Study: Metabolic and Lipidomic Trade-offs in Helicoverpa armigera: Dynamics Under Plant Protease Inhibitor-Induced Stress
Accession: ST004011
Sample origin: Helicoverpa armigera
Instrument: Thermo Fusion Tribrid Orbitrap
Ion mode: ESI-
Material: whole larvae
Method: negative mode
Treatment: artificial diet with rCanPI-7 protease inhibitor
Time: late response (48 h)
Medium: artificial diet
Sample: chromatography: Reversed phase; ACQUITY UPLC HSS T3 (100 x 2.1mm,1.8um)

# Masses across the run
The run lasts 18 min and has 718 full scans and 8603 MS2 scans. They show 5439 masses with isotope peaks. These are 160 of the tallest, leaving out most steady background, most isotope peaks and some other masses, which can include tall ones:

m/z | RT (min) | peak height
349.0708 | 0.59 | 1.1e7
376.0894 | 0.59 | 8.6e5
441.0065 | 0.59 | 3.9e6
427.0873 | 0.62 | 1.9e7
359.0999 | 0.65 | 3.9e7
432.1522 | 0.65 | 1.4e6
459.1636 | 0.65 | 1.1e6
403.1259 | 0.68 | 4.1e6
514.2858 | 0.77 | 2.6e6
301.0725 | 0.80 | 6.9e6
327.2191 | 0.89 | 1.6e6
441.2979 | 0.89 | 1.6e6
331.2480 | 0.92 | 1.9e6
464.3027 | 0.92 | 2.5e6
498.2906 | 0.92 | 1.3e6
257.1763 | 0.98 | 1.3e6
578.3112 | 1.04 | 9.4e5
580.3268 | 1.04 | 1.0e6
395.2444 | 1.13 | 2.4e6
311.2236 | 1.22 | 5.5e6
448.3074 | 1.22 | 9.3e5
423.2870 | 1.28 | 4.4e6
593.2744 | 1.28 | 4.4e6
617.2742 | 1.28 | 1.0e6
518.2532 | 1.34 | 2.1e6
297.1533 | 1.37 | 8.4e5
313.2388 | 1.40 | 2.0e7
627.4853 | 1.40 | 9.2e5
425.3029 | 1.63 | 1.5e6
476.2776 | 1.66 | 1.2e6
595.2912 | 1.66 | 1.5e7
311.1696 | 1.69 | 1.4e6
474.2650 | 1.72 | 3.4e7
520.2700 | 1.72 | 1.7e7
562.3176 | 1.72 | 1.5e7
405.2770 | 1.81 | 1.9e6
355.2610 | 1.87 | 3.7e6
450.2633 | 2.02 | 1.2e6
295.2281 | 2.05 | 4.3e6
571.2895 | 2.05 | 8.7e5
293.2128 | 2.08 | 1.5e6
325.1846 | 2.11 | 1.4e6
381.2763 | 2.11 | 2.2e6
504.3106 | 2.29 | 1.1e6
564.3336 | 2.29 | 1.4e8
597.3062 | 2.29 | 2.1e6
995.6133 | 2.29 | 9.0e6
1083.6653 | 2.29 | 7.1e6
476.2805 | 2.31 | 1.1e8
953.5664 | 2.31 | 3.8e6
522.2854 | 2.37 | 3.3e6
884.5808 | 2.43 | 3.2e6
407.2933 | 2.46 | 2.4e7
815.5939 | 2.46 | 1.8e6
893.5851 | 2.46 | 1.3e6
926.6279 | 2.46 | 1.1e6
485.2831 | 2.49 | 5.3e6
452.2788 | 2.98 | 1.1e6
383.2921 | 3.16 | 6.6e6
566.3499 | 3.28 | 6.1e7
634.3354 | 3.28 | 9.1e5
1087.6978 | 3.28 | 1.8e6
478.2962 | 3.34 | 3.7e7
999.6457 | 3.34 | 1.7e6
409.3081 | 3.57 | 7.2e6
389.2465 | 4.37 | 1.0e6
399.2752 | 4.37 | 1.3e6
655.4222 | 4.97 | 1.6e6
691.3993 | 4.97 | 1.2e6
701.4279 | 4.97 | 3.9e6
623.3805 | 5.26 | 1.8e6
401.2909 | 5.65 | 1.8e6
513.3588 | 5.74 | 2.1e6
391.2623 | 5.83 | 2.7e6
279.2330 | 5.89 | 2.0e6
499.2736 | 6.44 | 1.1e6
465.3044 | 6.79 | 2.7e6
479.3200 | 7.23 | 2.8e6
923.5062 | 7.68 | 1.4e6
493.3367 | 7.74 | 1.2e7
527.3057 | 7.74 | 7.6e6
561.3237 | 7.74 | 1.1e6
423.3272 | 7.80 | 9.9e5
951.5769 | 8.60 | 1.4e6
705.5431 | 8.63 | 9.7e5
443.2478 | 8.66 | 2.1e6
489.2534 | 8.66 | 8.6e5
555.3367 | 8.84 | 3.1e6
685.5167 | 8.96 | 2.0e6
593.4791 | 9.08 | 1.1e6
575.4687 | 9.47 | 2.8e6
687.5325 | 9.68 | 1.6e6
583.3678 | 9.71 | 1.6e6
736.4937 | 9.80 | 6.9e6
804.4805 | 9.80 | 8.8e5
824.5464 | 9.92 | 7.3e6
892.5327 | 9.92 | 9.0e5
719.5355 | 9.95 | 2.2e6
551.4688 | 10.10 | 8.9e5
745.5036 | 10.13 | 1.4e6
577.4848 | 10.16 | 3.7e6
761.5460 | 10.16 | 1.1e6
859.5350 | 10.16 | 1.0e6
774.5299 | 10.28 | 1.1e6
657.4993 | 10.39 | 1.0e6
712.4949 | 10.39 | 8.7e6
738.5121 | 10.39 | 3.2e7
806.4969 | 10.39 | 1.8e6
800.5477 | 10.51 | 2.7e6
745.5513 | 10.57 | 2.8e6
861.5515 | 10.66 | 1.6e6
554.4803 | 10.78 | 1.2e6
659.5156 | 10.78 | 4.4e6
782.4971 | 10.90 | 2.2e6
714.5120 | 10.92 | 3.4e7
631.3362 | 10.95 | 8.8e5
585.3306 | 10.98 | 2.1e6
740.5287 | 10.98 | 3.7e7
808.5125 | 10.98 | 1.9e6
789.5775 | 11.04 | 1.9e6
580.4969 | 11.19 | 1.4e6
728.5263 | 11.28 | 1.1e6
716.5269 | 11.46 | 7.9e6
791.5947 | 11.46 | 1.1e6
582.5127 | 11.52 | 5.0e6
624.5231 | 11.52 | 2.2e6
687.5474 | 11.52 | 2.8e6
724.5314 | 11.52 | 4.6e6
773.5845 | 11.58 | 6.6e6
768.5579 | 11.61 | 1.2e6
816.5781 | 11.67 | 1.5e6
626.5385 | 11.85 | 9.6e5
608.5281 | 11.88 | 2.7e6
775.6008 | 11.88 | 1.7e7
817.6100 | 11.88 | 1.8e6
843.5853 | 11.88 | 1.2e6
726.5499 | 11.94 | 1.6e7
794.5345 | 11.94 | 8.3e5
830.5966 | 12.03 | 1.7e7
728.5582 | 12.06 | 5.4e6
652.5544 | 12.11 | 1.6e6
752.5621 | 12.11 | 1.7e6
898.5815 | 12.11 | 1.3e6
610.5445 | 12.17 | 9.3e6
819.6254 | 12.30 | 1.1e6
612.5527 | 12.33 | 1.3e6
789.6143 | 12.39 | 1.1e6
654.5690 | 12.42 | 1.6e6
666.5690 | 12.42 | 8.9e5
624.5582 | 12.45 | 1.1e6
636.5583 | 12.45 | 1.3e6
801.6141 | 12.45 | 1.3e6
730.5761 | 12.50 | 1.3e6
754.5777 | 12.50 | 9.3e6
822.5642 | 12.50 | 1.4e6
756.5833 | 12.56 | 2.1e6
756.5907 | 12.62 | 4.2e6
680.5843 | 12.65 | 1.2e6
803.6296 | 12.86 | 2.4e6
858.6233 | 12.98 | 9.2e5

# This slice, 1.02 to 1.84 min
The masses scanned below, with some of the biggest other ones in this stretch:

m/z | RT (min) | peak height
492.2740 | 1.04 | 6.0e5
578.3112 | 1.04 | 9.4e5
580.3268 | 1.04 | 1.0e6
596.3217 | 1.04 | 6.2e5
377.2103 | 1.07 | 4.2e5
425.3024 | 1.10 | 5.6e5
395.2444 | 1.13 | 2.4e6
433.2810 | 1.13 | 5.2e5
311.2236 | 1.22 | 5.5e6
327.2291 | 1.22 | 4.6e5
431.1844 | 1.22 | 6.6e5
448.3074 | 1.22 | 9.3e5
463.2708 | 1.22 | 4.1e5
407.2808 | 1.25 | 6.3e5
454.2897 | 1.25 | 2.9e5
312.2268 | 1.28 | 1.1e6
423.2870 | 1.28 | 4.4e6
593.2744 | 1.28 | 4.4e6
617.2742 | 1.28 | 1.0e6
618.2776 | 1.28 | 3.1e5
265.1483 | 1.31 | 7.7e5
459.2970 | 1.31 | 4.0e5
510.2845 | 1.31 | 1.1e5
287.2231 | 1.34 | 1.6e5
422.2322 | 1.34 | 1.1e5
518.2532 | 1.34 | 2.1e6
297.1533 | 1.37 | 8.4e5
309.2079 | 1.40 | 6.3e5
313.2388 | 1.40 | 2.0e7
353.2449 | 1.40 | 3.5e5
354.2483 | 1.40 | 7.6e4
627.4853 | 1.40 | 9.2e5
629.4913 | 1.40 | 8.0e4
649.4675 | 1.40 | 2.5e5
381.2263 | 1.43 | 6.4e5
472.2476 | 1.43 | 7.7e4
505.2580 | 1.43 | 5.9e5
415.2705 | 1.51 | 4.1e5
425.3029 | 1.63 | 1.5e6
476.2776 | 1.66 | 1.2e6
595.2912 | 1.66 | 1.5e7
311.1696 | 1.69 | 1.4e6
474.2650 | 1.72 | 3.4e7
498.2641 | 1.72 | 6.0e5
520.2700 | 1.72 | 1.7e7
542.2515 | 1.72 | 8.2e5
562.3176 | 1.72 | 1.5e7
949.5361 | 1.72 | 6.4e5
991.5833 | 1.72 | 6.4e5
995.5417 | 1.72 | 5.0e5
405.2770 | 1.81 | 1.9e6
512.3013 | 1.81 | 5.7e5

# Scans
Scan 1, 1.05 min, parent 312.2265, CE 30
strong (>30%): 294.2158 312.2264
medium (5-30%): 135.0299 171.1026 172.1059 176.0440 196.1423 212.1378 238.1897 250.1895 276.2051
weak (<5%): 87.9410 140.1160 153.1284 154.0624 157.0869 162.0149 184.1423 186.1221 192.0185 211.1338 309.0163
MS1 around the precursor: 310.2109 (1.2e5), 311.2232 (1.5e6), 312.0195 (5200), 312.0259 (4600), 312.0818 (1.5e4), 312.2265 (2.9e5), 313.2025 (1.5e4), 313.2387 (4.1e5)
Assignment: Ion formula C18H31O4-; adduct and structure open. What was isolated is the M+1 isotope of that ion.

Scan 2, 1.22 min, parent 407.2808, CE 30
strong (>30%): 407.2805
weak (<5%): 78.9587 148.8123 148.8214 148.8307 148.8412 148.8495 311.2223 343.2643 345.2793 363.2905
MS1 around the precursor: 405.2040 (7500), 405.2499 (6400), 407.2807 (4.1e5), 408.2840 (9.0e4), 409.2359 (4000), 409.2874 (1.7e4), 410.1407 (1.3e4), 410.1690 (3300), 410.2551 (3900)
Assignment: Ion formula C24H39O5-; adduct and structure open.

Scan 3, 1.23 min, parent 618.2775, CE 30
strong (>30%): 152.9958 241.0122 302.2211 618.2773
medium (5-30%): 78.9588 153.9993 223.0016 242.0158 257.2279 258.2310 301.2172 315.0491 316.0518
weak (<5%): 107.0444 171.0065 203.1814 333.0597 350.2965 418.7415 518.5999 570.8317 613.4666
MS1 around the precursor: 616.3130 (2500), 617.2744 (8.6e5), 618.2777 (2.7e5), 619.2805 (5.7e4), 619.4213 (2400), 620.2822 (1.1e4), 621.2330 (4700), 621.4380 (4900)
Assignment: Ion formula C29H46O12P-; adduct and structure open. Class: Glycerophospholipids. What was isolated is the M+1 isotope of that ion.

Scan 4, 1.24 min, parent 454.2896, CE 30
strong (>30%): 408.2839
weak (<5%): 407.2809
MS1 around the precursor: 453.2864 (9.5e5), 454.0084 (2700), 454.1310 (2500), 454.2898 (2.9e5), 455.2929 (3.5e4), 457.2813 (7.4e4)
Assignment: Ion formula C25H41O7-; adduct and structure open. What was isolated is the M+1 isotope of that ion.

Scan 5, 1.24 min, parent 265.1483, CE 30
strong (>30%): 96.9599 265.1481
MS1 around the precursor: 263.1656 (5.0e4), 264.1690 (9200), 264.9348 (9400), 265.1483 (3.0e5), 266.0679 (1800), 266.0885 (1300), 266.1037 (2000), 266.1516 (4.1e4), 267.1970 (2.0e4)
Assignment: C12H25O4S-; most likely C12H26O4S as [M-H]-. No structure assigned. Class: Organic sulfuric acids and derivatives. A better scan would help confirm this.
Assigned peaks: 96.9599: HO4S- | 265.1481: C12H25O4S- (precursor)

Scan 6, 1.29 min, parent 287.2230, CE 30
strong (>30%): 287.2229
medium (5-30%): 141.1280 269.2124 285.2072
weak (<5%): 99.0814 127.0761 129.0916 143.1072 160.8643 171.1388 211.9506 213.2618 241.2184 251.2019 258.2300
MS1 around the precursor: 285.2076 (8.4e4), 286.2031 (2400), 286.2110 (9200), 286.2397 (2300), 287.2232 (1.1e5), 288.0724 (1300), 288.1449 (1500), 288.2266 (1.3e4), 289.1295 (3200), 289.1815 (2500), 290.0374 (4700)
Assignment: Ion formula C16H31O4-; adduct and structure open. Class: Fatty Acyls.
Assigned peaks: 99.0814: C6H11O- | 127.0761: C7H11O2- | 129.0916: C7H13O2- | 141.1280: C9H17O- | 143.1072: C8H15O2- | 171.1388: C10H19O2- | 241.2184: C15H29O2- (loss of CH2O2) | 251.2019: C16H27O2- (loss of 2 H2O) | 269.2124: C16H29O3- (loss of H2O) | 287.2229: C16H31O4- (precursor)

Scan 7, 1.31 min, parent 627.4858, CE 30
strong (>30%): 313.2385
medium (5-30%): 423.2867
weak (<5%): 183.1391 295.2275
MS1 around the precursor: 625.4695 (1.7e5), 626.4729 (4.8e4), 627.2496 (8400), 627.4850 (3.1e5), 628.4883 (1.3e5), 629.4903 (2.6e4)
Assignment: Ion formula C36H67O8-; adduct and structure open.
Assigned peaks: 183.1391: C11H19O2- | 313.2385: C18H33O4-

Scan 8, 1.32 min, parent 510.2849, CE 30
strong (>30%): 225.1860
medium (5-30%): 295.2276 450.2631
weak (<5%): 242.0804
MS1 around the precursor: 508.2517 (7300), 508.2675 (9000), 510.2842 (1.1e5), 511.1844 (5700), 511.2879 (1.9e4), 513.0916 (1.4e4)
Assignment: lysophosphatidylcholine; LPC 14:1; C22H44NO7P; [M+HCOO]-.
Assigned peaks: 225.1860: C14H25O2- | 295.2276: C18H31O3- | 450.2631: C21H41NO7P- (loss of C2H4O2)

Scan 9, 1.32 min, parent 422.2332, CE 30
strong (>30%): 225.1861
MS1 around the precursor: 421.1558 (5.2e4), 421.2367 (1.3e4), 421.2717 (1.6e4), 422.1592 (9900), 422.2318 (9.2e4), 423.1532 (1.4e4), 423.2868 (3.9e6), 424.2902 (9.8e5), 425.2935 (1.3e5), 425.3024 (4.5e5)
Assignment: [M-H]- of LPE 14:1, C19H38NO7P (rule-based lipid annotation). Double-bond position and branching are not determined.
Assigned peaks: 225.1861: C14H25O2-

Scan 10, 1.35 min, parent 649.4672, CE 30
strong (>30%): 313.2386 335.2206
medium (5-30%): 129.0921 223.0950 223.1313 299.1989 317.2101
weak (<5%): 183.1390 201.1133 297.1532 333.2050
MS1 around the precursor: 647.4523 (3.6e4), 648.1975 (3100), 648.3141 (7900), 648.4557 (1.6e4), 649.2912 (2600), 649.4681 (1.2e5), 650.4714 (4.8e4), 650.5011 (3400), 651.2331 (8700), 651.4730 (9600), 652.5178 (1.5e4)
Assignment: Ion formula C36H66NaO8-; adduct and structure open. This ion alone may not settle the call.
Assigned peaks: 129.0921: C7H13O2- | 183.1390: C11H19O2- | 223.0950: C10H16NaO4- | 223.1313: C11H20NaO3- | 299.1989: C18H28NaO2- | 313.2386: C18H33O4-

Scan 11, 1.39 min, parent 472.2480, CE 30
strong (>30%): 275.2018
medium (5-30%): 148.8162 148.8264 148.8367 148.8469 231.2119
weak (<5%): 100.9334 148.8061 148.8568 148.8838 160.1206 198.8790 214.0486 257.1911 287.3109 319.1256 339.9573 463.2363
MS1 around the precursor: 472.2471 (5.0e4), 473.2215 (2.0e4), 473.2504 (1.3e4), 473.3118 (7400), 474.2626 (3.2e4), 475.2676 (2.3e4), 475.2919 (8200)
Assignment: Level 3: LPE 18:4 | C23H40NO7P | [M-H]-. The chain is known only by its carbons and double bonds.
Assigned peaks: 214.0486: C5H13NO6P- | 231.2119: C17H27- | 275.2018: C18H27O2-

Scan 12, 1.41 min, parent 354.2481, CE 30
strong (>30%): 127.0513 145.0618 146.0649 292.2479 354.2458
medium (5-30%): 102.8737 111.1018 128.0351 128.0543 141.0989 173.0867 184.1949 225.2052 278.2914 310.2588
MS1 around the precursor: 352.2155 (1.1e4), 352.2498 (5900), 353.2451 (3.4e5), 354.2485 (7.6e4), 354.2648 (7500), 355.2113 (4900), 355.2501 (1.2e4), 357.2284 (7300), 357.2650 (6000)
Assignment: Ion formula C19H33N2O4-; adduct and structure open. Class: Carboxylic acids and derivatives. What was isolated is the M+1 isotope of that ion.

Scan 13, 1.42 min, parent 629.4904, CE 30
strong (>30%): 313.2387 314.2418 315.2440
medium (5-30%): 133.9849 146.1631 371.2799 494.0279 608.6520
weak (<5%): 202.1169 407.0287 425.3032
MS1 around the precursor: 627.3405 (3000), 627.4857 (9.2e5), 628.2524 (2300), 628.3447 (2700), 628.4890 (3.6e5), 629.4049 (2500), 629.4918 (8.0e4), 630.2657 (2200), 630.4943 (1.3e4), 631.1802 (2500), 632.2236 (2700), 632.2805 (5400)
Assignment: Ion formula probably C36H67O8-. What was isolated is the M+2 isotope of that ion.

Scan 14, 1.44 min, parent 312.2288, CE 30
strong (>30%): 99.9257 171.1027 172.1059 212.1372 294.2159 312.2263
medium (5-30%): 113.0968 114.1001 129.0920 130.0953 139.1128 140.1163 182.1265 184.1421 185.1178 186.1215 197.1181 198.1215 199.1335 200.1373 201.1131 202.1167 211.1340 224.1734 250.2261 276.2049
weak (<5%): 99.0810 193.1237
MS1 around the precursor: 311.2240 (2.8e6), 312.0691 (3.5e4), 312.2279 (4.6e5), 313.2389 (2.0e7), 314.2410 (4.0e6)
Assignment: Ion formula probably C18H31O4-. What was isolated is the M+1 isotope of that ion.

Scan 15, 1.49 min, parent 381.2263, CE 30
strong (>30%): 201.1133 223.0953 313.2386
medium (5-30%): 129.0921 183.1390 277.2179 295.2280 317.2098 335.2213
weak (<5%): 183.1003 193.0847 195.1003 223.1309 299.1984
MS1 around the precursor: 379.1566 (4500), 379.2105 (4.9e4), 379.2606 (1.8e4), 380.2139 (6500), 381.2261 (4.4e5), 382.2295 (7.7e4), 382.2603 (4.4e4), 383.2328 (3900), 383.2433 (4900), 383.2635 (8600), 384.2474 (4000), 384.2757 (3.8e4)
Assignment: Ion formula C19H34NaO6-; adduct and structure open. Class: Fatty Acyls. This ion alone may not settle the call.
Assigned peaks: 129.0921: C7H13O2- | 183.1390: C11H19O2- | 193.0847: C9H14NaO3- | 201.1133: C10H17O4- | 223.0953: C10H16NaO4- | 223.1309: C11H20NaO3- | 277.2179: C18H29O2- | 295.2280: C18H31O3- (loss of CH3NaO3) | 313.2386: C18H33O4- (loss of CHNaO2) | 317.2098: C18H30NaO3- (loss of CH2O2 + H2O) | 335.2213: C18H32NaO4- (loss of CH2O2)

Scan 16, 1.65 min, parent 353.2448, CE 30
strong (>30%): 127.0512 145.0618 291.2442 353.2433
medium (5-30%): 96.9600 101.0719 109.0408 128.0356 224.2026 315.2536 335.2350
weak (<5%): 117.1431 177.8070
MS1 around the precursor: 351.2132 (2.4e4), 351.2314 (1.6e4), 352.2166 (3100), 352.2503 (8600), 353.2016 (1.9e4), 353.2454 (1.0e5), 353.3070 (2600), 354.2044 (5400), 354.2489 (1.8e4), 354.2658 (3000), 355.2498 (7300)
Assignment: Ion formula C19H33N2O4-; adduct and structure open. Class: Carboxylic acids and derivatives. Possibly formed in the source.
Assigned peaks: 101.0719: C4H9N2O- | 109.0408: C5H5N2O- | 127.0512: C5H7N2O2- | 128.0356: C5H6NO3- | 145.0618: C5H9N2O3- | 224.2026: C14H26NO- | 291.2442: C18H31N2O- (loss of CH2O3) | 335.2350: C19H31N2O3- (loss of H2O) | 353.2433: C19H33N2O4- (precursor)

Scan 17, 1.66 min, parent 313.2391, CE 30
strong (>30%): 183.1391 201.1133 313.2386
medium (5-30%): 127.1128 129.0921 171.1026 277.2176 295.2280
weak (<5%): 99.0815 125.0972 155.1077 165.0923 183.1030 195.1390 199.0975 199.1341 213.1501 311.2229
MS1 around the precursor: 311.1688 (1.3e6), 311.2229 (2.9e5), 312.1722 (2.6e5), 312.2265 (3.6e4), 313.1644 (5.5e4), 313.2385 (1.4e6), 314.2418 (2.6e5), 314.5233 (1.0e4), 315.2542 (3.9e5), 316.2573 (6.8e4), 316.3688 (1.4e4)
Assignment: Ion formula C18H33O4-; adduct and structure open. Class: Fatty Acyls. Possibly formed in the source.
Assigned peaks: 99.0815: C6H11O- | 125.0972: C8H13O- | 127.1128: C8H15O- | 129.0921: C7H13O2- | 155.1077: C9H15O2- | 171.1026: C9H15O3- | 183.1391: C11H19O2- | 195.1390: C12H19O2- | 199.1341: C11H19O3- | 201.1133: C10H17O4- | 277.2176: C18H29O2- (loss of 2 H2O) | 295.2280: C18H31O3- (loss of H2O) | 313.2386: C18H33O4- (precursor)

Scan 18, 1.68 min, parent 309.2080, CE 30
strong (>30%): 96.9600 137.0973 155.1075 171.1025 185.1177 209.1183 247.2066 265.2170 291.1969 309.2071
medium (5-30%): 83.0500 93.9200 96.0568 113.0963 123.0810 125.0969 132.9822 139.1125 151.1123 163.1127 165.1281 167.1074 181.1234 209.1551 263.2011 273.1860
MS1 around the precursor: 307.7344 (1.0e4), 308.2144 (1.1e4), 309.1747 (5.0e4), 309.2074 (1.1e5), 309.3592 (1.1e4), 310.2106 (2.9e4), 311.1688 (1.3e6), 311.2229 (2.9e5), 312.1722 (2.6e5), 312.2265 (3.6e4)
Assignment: Ion formula C18H29O4-; adduct and structure open.
Assigned peaks: 83.0500: C5H7O- | 113.0963: C7H13O- | 123.0810: C8H11O- | 125.0969: C8H13O- | 137.0973: C9H13O- | 139.1125: C9H15O- | 151.1123: C10H15O- | 155.1075: C9H15O2- | 163.1127: C11H15O- | 165.1281: C11H17O- | 167.1074: C10H15O2- | 171.1025: C9H15O3- | 181.1234: C11H17O2- | 185.1177: C10H17O3- | 209.1183: C12H17O3- | 209.1551: C13H21O2- | 247.2066: C17H27O- (loss of CH2O3) | 263.2011: C17H27O2- (loss of CH2O2) | 265.2170: C17H29O2- (loss of CO2) | 273.1860: C18H25O2- (loss of 2 H2O) | 291.1969: C18H27O3- (loss of H2O) | 309.2071: C18H29O4- (precursor)

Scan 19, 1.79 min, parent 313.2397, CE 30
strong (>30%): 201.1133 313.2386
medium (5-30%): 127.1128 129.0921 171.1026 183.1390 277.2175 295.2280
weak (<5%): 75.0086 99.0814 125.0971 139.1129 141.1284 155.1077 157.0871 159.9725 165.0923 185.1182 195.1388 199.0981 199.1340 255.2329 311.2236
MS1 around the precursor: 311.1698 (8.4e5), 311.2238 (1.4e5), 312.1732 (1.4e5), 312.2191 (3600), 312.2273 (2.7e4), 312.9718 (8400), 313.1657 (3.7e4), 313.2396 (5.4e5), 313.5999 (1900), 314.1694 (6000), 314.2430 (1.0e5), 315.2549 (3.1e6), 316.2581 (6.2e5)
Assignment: Ion formula C18H33O4-; adduct and structure open. Class: Fatty Acyls.
Assigned peaks: 99.0814: C6H11O- | 125.0971: C8H13O- | 127.1128: C8H15O- | 129.0921: C7H13O2- | 155.1077: C9H15O2- | 165.0923: C10H13O2- | 171.1026: C9H15O3- | 183.1390: C11H19O2- | 195.1388: C12H19O2- | 199.0981: C10H15O4- | 199.1340: C11H19O3- | 201.1133: C10H17O4- | 277.2175: C18H29O2- (loss of 2 H2O) | 295.2280: C18H31O3- (loss of H2O) | 313.2386: C18H33O4- (precursor)

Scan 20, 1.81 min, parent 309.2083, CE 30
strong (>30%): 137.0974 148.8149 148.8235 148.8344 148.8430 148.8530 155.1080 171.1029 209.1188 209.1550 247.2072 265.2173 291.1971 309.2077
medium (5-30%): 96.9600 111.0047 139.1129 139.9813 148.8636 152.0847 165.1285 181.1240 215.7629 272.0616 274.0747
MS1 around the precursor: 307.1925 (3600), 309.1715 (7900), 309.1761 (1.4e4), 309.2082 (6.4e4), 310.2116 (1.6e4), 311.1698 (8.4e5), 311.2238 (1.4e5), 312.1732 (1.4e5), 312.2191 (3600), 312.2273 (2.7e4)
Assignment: Ion formula C18H29O4-; adduct and structure open.
Assigned peaks: 137.0974: C9H13O- | 139.1129: C9H15O- | 152.0847: C9H12O2-• | 155.1080: C9H15O2- | 165.1285: C11H17O- | 171.1029: C9H15O3- | 181.1240: C11H17O2- | 209.1188: C12H17O3- | 209.1550: C13H21O2- | 247.2072: C17H27O- (loss of CH2O3) | 265.2173: C17H29O2- (loss of CO2) | 291.1971: C18H27O3- (loss of H2O) | 309.2077: C18H29O4- (precursor)

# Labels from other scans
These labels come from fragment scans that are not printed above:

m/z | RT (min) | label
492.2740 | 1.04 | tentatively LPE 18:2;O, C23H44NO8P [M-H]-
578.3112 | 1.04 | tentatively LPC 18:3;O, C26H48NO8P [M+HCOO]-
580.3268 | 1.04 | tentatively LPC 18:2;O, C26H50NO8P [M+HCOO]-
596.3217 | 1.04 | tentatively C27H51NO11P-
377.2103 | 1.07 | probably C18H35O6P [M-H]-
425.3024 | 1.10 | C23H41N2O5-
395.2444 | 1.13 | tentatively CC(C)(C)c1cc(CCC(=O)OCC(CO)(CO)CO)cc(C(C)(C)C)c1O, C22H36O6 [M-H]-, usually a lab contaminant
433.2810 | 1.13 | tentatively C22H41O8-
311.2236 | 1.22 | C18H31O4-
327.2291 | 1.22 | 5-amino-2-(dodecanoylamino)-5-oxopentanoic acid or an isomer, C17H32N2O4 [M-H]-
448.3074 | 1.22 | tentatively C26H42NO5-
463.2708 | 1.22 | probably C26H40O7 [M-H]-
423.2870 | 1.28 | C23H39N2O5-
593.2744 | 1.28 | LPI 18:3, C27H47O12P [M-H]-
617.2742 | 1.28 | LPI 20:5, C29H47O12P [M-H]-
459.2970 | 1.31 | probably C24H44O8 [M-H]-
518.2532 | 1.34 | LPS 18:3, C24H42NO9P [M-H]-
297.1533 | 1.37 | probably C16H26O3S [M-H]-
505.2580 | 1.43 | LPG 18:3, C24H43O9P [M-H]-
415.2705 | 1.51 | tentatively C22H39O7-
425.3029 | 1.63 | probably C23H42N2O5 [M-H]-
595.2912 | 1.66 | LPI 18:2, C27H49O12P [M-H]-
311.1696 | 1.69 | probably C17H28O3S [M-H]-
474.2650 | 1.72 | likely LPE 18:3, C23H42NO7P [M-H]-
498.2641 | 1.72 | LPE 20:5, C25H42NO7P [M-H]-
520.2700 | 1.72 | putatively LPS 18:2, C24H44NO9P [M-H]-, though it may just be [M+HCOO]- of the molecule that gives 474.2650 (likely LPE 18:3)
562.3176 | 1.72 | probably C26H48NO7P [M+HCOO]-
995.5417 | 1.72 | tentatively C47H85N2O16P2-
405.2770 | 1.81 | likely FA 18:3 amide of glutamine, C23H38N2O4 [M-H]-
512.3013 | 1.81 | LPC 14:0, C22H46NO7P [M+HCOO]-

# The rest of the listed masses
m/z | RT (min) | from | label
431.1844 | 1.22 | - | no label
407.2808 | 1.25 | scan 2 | probably C24H39O5-
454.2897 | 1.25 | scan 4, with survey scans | probably an isotope peak of 453.2863
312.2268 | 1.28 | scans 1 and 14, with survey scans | probably an isotope peak of 311.2236
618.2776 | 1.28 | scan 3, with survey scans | probably an isotope peak of 617.2742
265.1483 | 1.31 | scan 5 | probably C12H26O4S [M-H]-
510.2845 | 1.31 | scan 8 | LPC 14:1, C22H44NO7P [M+HCOO]-
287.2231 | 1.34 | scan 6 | C16H31O4-
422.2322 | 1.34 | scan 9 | LPE 14:1, C19H38NO7P [M-H]-
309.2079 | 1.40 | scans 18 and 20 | C18H29O4-
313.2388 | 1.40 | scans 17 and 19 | C18H33O4-, which with 381.2263, 627.4853 and 649.4675 fits [M-H]- of C18H34O4
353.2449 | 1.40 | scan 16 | C19H33N2O4-
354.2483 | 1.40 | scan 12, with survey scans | probably an isotope peak of 353.2449
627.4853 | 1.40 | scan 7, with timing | probably [2M-H]- of the molecule that gives 313.2388 (C18H34O4)
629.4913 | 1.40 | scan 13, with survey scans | probably an isotope peak of 627.4853
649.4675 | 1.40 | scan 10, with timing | probably [2M+Na-2H]- of the molecule that gives 313.2388 (C18H34O4)
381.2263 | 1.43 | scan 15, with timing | probably [M-H+HCOONa]- of the molecule that gives 313.2388 (C18H34O4)
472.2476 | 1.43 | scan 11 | LPE 18:4, C23H40NO7P [M-H]-
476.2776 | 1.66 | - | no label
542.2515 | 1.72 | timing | probably [M-H+HCOONa]- of the molecule that gives 474.2650 (likely LPE 18:3)
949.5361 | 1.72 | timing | probably [2M-H]- of the molecule that gives 474.2650 (likely LPE 18:3)
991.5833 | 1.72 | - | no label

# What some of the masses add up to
- At 1.40 min, 4 masses probably come from one molecule, C18H34O4: 313.2388 [M-H]-, 381.2263 [M-H+HCOONa]-, 627.4853 [2M-H]- and 649.4675 [2M+Na-2H]-.
- At 1.72 min, 3 masses probably come from one molecule, likely LPE 18:3 (C23H42NO7P): 474.2650 [M-H]-, 542.2515 [M-H+HCOONa]- and 949.5361 [2M-H]-.